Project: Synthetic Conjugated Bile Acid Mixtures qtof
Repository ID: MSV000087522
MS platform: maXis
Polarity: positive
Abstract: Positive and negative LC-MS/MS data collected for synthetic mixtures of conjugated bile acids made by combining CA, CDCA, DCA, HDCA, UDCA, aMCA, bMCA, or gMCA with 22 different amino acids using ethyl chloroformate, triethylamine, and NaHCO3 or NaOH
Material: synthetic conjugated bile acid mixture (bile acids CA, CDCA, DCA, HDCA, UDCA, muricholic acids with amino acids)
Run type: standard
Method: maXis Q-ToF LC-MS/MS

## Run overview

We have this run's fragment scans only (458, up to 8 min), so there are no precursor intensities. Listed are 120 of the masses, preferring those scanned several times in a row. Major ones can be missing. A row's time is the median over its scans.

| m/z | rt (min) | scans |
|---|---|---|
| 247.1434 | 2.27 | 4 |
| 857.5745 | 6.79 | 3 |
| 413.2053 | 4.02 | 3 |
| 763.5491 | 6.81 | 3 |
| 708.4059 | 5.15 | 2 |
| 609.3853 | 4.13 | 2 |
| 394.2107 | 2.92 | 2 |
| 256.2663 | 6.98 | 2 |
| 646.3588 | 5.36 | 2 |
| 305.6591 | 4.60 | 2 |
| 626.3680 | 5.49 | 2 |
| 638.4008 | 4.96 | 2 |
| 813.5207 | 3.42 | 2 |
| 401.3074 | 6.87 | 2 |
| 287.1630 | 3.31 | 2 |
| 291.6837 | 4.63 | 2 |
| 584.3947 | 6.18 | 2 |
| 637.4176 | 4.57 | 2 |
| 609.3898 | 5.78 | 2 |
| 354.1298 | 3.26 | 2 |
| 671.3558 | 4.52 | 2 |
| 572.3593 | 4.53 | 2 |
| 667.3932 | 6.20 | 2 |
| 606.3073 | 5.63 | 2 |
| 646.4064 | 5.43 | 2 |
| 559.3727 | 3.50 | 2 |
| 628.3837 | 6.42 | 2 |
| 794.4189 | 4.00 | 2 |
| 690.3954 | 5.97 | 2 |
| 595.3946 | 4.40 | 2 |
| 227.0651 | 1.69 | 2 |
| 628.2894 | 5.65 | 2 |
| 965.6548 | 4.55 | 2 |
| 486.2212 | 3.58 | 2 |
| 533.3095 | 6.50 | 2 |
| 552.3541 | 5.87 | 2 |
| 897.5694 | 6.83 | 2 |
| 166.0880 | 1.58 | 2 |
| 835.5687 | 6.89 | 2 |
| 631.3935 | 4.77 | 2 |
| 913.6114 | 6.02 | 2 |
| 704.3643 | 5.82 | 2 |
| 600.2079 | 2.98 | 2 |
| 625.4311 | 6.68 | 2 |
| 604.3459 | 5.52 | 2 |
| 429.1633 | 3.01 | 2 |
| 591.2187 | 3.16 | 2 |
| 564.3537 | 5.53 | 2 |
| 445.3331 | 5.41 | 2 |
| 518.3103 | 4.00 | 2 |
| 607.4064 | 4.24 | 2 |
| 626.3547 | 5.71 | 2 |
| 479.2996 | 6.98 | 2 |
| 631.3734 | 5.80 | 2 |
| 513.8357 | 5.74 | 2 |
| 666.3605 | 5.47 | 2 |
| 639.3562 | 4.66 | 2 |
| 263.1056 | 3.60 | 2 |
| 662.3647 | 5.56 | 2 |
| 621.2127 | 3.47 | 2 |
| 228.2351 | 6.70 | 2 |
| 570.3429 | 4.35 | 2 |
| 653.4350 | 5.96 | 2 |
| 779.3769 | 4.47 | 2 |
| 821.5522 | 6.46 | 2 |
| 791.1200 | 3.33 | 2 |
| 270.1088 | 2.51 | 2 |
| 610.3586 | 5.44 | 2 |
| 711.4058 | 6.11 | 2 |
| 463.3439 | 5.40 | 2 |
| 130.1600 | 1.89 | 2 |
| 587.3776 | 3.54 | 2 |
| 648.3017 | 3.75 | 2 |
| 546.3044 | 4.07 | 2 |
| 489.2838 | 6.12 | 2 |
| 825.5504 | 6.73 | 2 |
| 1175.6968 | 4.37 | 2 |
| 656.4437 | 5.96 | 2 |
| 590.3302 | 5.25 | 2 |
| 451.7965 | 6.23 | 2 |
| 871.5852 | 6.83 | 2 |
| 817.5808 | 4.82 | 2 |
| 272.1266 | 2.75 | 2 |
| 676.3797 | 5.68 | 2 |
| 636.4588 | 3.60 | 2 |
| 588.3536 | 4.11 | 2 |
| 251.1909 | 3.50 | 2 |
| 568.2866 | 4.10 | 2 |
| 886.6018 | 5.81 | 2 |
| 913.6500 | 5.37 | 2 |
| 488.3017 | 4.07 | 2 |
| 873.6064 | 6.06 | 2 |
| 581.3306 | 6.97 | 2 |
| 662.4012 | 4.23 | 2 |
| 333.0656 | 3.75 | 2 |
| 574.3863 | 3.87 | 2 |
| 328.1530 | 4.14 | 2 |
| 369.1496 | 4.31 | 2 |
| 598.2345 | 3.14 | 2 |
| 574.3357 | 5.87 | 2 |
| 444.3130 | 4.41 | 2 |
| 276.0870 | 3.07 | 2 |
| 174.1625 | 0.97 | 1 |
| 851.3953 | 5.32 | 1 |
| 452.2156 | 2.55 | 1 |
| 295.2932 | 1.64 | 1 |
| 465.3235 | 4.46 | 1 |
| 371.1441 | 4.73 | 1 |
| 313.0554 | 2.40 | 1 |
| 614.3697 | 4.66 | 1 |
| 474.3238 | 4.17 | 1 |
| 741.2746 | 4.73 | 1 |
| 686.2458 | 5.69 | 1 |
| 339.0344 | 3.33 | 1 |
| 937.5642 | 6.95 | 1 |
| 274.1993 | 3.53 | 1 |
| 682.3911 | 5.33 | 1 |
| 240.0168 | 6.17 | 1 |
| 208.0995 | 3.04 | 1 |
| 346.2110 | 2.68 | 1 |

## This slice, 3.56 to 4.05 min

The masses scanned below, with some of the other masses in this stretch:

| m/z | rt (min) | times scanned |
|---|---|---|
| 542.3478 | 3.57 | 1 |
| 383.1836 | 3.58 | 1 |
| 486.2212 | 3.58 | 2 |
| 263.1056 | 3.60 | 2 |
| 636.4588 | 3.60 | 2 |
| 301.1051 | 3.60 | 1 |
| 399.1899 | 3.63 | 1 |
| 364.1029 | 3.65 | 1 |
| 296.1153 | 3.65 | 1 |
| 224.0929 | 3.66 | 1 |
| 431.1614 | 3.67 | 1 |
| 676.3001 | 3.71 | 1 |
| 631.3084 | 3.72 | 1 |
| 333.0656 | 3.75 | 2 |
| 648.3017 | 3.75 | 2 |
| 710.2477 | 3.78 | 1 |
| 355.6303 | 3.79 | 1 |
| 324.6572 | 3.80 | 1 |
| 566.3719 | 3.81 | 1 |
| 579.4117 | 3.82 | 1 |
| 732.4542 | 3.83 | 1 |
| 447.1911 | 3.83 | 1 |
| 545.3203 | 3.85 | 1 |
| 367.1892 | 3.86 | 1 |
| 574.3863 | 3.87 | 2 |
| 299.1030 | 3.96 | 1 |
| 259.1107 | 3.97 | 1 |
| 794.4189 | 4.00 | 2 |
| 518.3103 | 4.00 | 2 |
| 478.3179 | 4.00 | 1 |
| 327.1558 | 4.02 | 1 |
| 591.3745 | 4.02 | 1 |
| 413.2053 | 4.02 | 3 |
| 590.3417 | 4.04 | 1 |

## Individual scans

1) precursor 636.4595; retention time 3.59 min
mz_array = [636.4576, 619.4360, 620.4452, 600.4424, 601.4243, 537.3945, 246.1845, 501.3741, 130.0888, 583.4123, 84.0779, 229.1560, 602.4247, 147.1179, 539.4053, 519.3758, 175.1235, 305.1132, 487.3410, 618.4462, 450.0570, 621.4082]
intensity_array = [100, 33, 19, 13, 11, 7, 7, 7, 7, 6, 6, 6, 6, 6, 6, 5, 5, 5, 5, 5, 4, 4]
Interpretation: Ranked ion formulas (unconfirmed): C33H67NO8P+, score 0.55; C35H62N3O7+, score 0.45. Under C33H67NO8P+: fragment formulas: 619.4360 C33H64O8P+, 618.4462 C33H65NO7P+, 602.4247 C32H61NO7P+, 601.4243 C33H62O7P+, 600.4424 C33H63NO6P+, 583.4123 C33H60O6P+, 539.4053 C28H60O7P+, 537.3945 C28H58O7P+, 501.3741 C28H54O5P+, 487.3410 C23H52O8P+, 246.1845 C16H24NO+, 147.1179 C11H15+, 130.0888 C6H12NO2+. Losses from the precursor: NH3 to 619.4360, H2O to 618.4462, H2O + NH3 to 601.4243, 2 H2O to 600.4424.

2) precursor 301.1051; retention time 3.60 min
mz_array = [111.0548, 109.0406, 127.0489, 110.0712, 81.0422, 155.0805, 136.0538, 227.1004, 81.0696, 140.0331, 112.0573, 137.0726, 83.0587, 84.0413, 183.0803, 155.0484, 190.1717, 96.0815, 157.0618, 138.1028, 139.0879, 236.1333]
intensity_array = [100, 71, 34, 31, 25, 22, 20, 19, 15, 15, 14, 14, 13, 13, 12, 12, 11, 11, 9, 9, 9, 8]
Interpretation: Losses from the precursor: C6H10O4 to 155.0484.

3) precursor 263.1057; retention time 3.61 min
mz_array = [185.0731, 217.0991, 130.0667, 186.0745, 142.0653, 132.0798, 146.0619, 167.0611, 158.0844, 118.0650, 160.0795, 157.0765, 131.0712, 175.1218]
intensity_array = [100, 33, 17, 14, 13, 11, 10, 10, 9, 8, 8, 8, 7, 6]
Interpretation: [M+H]+ of C13H14N2O4; best candidate, uncertain: 3-(1H-indol-3-yl)-2-(methoxycarbonylamino)propanoic acid, COC(=O)NC(Cc1c[nH]c2ccccc12)C(=O)O. A better scan would help confirm this.
Fragment ions: 118.0650 C8H8N+ (C5H7NO4 lost); 130.0667 C9H8N+ (C4H7NO4 lost); 132.0798 C9H10N+ (C4H5NO4 lost); 142.0653 C10H8N+ (C3H7NO4 lost); 146.0619 C9H8NO+ (C4H7NO3 lost); 157.0765 C10H9N2+ (C3H6O4 lost); 167.0611 C11H7N2+; 185.0731 C11H9N2O+ (C2H6O3 lost); 217.0991 C12H13N2O2+ (CH2O2 lost)
Structure candidates for C13H14N2O4 [M+H]+, most likely first: 0.54 3-(1H-indol-3-yl)-2-(methoxycarbonylamino)propanoic acid, COC(=O)NC(Cc1c[nH]c2ccccc12)C(=O)O; 0.46 none of these

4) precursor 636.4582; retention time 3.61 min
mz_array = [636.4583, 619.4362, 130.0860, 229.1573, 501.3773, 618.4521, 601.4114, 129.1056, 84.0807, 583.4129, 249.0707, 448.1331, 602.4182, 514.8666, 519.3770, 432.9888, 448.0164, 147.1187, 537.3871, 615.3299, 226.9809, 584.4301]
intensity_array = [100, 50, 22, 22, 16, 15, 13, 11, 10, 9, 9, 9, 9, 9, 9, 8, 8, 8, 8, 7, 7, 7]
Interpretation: Ranked ion formulas (unconfirmed): C33H67NO8P+, score 0.11. Losses from the precursor: NH3 to 619.4362, H2O to 618.4521. By mass alone: 84.0807 C5H10N+.

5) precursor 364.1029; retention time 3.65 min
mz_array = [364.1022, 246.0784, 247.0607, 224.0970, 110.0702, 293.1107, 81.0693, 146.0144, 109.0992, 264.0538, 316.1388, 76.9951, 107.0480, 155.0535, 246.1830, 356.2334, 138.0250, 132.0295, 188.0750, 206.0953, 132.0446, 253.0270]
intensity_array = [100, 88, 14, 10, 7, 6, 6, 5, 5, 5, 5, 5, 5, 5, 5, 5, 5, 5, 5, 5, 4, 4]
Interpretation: Ion C15H19NNaO8+, likely [M+Na]+ of C15H19NO8; structure open. This ion alone may not settle the call.
Fragment ions: 132.0295 C4H6NO4+; 206.0953 C13H13NNa+ (C2H6O8 lost); 246.0784 C13H12NO4+; 264.0538 C12H10NO6+; 364.1022 C15H19NNaO8+ precursor

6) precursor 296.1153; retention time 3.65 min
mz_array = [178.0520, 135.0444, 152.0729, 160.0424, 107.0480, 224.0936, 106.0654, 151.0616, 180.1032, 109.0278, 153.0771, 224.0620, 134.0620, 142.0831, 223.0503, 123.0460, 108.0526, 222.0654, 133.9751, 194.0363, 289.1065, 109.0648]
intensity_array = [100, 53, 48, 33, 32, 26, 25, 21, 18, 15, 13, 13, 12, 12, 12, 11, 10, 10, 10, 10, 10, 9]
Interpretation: Ion formula probably C14H18NO6+.
Fragment ions: 106.0654 C7H8N+ (C7H10O6 lost); 107.0480 C7H7O+ (C7H11NO5 lost); 109.0278 C6H5O2+ (C8H13NO4 lost); 109.0648 C7H9O+ (C7H9NO5 lost); 123.0460 C7H7O2+ (C7H11NO4 lost); 134.0620 C8H8NO+ (C6H10O5 lost); 135.0444 C8H7O2+ (C6H11NO4 lost); 151.0616 C5H11O5+ (C9H7NO lost); 152.0729 C8H10NO2+ (C6H8O4 lost); 178.0520 C9H8NO3+ (C5H10O3 lost); 180.1032 C10H14NO2+ (C4H4O4 lost); 224.0936 C11H14NO4+ (C3H4O2 lost)

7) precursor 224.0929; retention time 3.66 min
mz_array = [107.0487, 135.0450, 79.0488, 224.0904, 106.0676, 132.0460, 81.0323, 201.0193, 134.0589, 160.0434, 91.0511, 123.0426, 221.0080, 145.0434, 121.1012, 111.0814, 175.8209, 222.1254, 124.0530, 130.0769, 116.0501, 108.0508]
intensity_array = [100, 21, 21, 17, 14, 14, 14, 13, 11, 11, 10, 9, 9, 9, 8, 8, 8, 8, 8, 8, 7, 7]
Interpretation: Ion formula probably C11H14NO4+.
Fragment ions: 81.0323 C5H5O+ (C6H9NO3 lost); 107.0487 C7H7O+ (C4H7NO3 lost); 111.0814 C7H11O+ (C4H3NO3 lost); 116.0501 C8H6N+ (C3H8O4 lost); 121.1012 C9H13+ (C2HNO4 lost); 132.0460 C8H6NO+ (C3H8O3 lost); 134.0589 C8H8NO+ (C3H6O3 lost); 135.0450 C8H7O2+ (C3H7NO2 lost); 224.0904 C11H14NO4+ precursor

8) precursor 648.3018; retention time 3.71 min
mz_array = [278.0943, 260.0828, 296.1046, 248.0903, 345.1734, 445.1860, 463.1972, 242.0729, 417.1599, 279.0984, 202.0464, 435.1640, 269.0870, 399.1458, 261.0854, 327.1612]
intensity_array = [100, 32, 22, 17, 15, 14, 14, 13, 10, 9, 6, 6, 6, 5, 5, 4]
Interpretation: Ranked ion formulas (unconfirmed): C33H46NO12+, score 0.14.

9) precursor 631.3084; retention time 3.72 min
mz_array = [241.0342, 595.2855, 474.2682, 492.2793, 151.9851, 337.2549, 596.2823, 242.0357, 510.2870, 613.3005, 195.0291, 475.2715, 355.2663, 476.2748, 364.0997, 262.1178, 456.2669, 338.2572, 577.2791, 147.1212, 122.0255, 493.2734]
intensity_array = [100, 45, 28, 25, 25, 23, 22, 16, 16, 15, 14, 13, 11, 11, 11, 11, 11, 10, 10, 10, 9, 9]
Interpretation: Ion formula probably C30H51N2O8S2+. A better scan would help confirm this.
Fragment ions: 122.0255 C6H4NO2+; 147.1212 C8H19S+; 510.2870 C27H44NO6S+ (C3H7NO2S lost); 577.2791 C30H45N2O5S2+ (3 H2O lost); 595.2855 C30H47N2O6S2+ (2 H2O lost); 613.3005 C30H49N2O7S2+ (H2O lost)
Structure candidates for C30H50N2O8S2 [M+H]+, most likely first: 0.14 CC(CCC(=O)NC(CSSCC(N)C(=O)O)C(=O)O)C1CCC2C3C(O)CC4CC(O)CCC4(C)C3CC(O)C12C (in silico); 0.86 none of these

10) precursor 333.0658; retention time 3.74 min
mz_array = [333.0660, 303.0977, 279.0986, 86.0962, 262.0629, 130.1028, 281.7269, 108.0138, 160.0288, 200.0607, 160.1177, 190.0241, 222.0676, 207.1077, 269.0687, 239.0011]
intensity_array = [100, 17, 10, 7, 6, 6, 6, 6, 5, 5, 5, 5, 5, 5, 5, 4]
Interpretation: Ion formula probably C12H14N4NaO4S+. This ion alone may not settle the call.

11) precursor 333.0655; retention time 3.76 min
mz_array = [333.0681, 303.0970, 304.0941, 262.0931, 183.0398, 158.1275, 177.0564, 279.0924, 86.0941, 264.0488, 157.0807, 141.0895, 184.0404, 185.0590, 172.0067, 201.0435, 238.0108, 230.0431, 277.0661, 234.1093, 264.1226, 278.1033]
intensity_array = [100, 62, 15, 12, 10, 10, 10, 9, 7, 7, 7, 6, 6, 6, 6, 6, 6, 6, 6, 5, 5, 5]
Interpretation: Ion formula probably C12H14N4NaO4S+. This ion alone may not settle the call.

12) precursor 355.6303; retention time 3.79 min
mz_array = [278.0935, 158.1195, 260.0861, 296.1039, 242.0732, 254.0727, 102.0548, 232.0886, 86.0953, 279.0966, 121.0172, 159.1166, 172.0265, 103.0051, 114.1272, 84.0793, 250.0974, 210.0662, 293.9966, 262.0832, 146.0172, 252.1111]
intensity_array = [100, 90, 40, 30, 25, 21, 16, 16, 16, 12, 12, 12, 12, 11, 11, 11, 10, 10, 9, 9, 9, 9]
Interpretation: By mass alone: 114.1272 C7H16N+, 102.0548 C4H8NO2+, 86.0953 C5H12N+, 84.0793 C5H10N+.

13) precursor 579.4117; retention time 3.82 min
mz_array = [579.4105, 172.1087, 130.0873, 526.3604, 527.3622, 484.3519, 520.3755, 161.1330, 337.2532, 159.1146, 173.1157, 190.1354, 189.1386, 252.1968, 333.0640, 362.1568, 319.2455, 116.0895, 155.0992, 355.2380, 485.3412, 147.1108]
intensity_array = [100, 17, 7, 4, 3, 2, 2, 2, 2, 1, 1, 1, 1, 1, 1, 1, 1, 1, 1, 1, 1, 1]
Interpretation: Ion formula probably C31H55N4O6+.
Fragment ions: 130.0873 C6H12NO2+; 159.1146 C7H15N2O2+; 161.1330 C12H17+; 172.1087 C7H14N3O2+; 189.1386 C12H17N2+; 190.1354 C11H16N3+; 252.1968 C15H26NO2+; 337.2532 C19H33N2O3+; 355.2380 C17H31N4O4+; 484.3519 C29H46N3O3+; 520.3755 C29H50N3O5+ (C2H5NO lost); 527.3622 C30H47N4O4+; 579.4105 C31H55N4O6+ precursor

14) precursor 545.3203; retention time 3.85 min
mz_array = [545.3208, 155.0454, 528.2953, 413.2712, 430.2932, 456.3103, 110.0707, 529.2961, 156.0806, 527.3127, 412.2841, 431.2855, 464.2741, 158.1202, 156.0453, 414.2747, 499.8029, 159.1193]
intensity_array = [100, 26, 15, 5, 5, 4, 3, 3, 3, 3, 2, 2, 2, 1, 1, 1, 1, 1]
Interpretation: Ion C28H46N2NaO7+, likely [M+Na]+ of C28H46N2O7; structure open.
Fragment ions: 156.0453 C10H6NO+; 158.1202 C8H16NO2+; 159.1193 C12H15+; 527.3127 C28H44N2NaO6+ (H2O lost); 528.2953 C28H43NNaO7+ (NH3 lost); 545.3208 C28H46N2NaO7+ precursor

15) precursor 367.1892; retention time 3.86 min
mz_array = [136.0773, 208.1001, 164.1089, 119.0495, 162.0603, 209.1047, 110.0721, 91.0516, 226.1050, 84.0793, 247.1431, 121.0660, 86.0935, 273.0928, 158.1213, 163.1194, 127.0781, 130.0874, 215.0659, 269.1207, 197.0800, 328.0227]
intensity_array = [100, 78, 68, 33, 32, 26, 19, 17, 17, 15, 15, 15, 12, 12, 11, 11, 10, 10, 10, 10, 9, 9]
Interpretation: Losses from the precursor: C8H13NO5 to 164.1089.

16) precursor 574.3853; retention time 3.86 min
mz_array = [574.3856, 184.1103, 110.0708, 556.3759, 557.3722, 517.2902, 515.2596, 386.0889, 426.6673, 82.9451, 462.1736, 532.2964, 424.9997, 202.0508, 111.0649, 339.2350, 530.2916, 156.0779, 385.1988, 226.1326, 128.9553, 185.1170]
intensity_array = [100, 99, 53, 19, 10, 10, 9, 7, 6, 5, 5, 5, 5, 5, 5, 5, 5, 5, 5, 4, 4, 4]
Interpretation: Ion formula probably C32H52N3O6+.
Fragment ions: 110.0708 C5H8N3+; 156.0779 C6H10N3O2+; 202.0508 C11H8NO3+; 339.2350 C23H31O2+; 385.1988 C23H29O5+ (C9H23N3O lost); 556.3759 C32H50N3O5+ (H2O lost); 574.3856 C32H52N3O6+ precursor

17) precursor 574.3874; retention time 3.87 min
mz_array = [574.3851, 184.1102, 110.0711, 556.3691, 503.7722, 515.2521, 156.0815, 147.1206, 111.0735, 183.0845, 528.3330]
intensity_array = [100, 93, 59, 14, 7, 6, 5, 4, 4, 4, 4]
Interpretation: Ion C32H52N3O6+, likely [M+H]+ of C32H51N3O6; structure open. Class: Steroids and steroid derivatives.
Fragment ions: 110.0711 C5H8N3+; 156.0815 C11H10N+; 184.1102 C8H14N3O2+; 528.3330 C31H46NO6+ (CH6N2 lost); 574.3851 C32H52N3O6+ precursor

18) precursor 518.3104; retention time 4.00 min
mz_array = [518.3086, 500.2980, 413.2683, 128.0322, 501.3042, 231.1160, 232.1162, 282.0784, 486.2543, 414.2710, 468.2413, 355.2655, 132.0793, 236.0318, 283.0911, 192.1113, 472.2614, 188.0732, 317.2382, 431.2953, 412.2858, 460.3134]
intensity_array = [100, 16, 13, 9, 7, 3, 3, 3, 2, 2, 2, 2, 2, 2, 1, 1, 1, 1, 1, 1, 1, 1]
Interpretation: Neutral formula C27H45NO7 ([M+Na]+); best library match Ser-aMCA, SMILES CC(CCC(=O)NC(CO)C(=O)O)C1CCC2C3C(O)C(O)C4CC(O)CCC4(C)C3CCC12C.
Fragment ions: 128.0322 C3H7NNaO3+; 132.0793 C7H11NNa+; 188.0732 C11H10NO2+; 232.1162 C8H19NNaO5+; 460.3134 C27H42NO5+; 500.2980 C27H43NNaO6+ (H2O lost); 518.3086 C27H45NNaO7+ precursor

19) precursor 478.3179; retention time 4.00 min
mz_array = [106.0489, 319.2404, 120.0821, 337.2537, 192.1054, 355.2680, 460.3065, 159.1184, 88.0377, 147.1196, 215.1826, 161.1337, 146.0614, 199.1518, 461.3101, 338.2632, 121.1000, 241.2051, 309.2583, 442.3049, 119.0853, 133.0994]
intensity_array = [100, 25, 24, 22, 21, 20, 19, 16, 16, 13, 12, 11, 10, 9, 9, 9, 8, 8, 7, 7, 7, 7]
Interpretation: [M+H]+ of C27H43NO6; a weak lead is 7-oxoserinolithocholic acid, CC(CCC(=O)NC(CO)C(=O)O)C1CCC2C3C(=O)CC4CC(O)CCC4(C)C3CCC12C or something close to it.
Fragment ions: 106.0489 C3H8NO3+; 119.0853 C9H11+; 120.0821 C8H10N+; 121.1000 C9H13+; 146.0614 C9H8NO+; 159.1184 C12H15+; 161.1337 C12H17+; 215.1826 C16H23+; 309.2583 C23H33+ (C4H11NO6 lost); 319.2404 C24H31+; 337.2537 C24H33O+; 355.2680 C24H35O2+ (C3H9NO4 lost); 460.3065 C27H42NO5+ (H2O lost)
Structure candidates, most likely first: 0.41 7-oxoserinolithocholic acid, CC(CCC(=O)NC(CO)C(=O)O)C1CCC2C3C(=O)CC4CC(O)CCC4(C)C3CCC12C as [M+H]+; 0.03 Ser-aMCA, CC(CCC(=O)NC(CO)C(=O)O)C1CCC2C3C(O)C(O)C4CC(O)CCC4(C)C3CCC12C as [M+H-H2O]+ (in silico); 0.56 none of these

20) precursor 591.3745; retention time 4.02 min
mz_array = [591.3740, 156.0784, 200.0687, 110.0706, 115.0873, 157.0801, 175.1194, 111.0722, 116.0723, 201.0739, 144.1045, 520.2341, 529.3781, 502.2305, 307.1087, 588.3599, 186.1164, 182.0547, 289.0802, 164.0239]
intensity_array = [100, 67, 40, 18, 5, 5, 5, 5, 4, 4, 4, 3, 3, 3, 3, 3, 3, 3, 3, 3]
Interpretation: Ranked ion formulas (unconfirmed): C31H51N4O7+, score 0.14. By mass alone: 144.1045 C7H14NO2+, 116.0723 C5H10NO2+, 115.0873 C5H11N2O+.

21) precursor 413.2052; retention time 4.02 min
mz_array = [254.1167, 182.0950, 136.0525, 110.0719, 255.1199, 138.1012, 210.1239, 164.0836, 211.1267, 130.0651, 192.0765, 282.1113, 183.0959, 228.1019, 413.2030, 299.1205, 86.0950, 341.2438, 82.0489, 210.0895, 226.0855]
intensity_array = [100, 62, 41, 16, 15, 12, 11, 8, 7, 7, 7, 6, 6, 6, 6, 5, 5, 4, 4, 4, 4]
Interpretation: Losses from the precursor: C8H13NO5 to 210.1239. By mass alone: 86.0950 C5H12N+.

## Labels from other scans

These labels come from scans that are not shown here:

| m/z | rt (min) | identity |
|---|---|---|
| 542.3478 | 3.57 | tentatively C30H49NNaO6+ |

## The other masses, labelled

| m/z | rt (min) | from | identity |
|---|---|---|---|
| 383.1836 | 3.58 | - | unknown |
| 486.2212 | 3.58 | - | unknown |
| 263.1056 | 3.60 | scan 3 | tentatively 3-(1H-indol-3-yl)-2-(methoxycarbonylamino)propanoic acid, C13H14N2O4 [M+H]+ |
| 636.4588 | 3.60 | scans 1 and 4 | unknown |
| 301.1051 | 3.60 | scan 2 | unknown |
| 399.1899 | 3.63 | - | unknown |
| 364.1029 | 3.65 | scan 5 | probably C15H19NO8 [M+Na]+ |
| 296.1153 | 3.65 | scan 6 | tentatively C14H18NO6+ |
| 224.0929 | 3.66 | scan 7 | tentatively C11H14NO4+ |
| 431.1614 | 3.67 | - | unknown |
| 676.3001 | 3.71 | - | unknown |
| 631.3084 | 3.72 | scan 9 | tentatively C30H51N2O8S2+ |
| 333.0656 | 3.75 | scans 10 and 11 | tentatively C12H14N4NaO4S+ |
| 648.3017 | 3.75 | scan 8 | unknown |
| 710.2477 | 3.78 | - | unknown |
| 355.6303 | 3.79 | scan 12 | unknown |
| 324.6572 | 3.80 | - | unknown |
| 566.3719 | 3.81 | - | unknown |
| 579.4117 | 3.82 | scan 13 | tentatively C31H55N4O6+ |
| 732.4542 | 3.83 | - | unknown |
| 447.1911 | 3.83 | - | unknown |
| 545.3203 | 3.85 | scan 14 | probably C28H46N2O7 [M+Na]+ |
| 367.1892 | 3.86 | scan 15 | unknown |
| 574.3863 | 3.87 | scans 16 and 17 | probably C32H51N3O6 [M+H]+ |
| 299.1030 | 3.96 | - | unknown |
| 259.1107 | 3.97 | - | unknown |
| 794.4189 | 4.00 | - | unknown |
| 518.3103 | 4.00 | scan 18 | putatively Ser-aMCA, C27H45NO7 [M+Na]+ |
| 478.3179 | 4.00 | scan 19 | tentatively 7-oxoserinolithocholic acid or an isomer, C27H43NO6 [M+H]+ |
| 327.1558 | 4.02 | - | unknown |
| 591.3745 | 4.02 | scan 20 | unknown |
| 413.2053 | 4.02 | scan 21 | unknown |
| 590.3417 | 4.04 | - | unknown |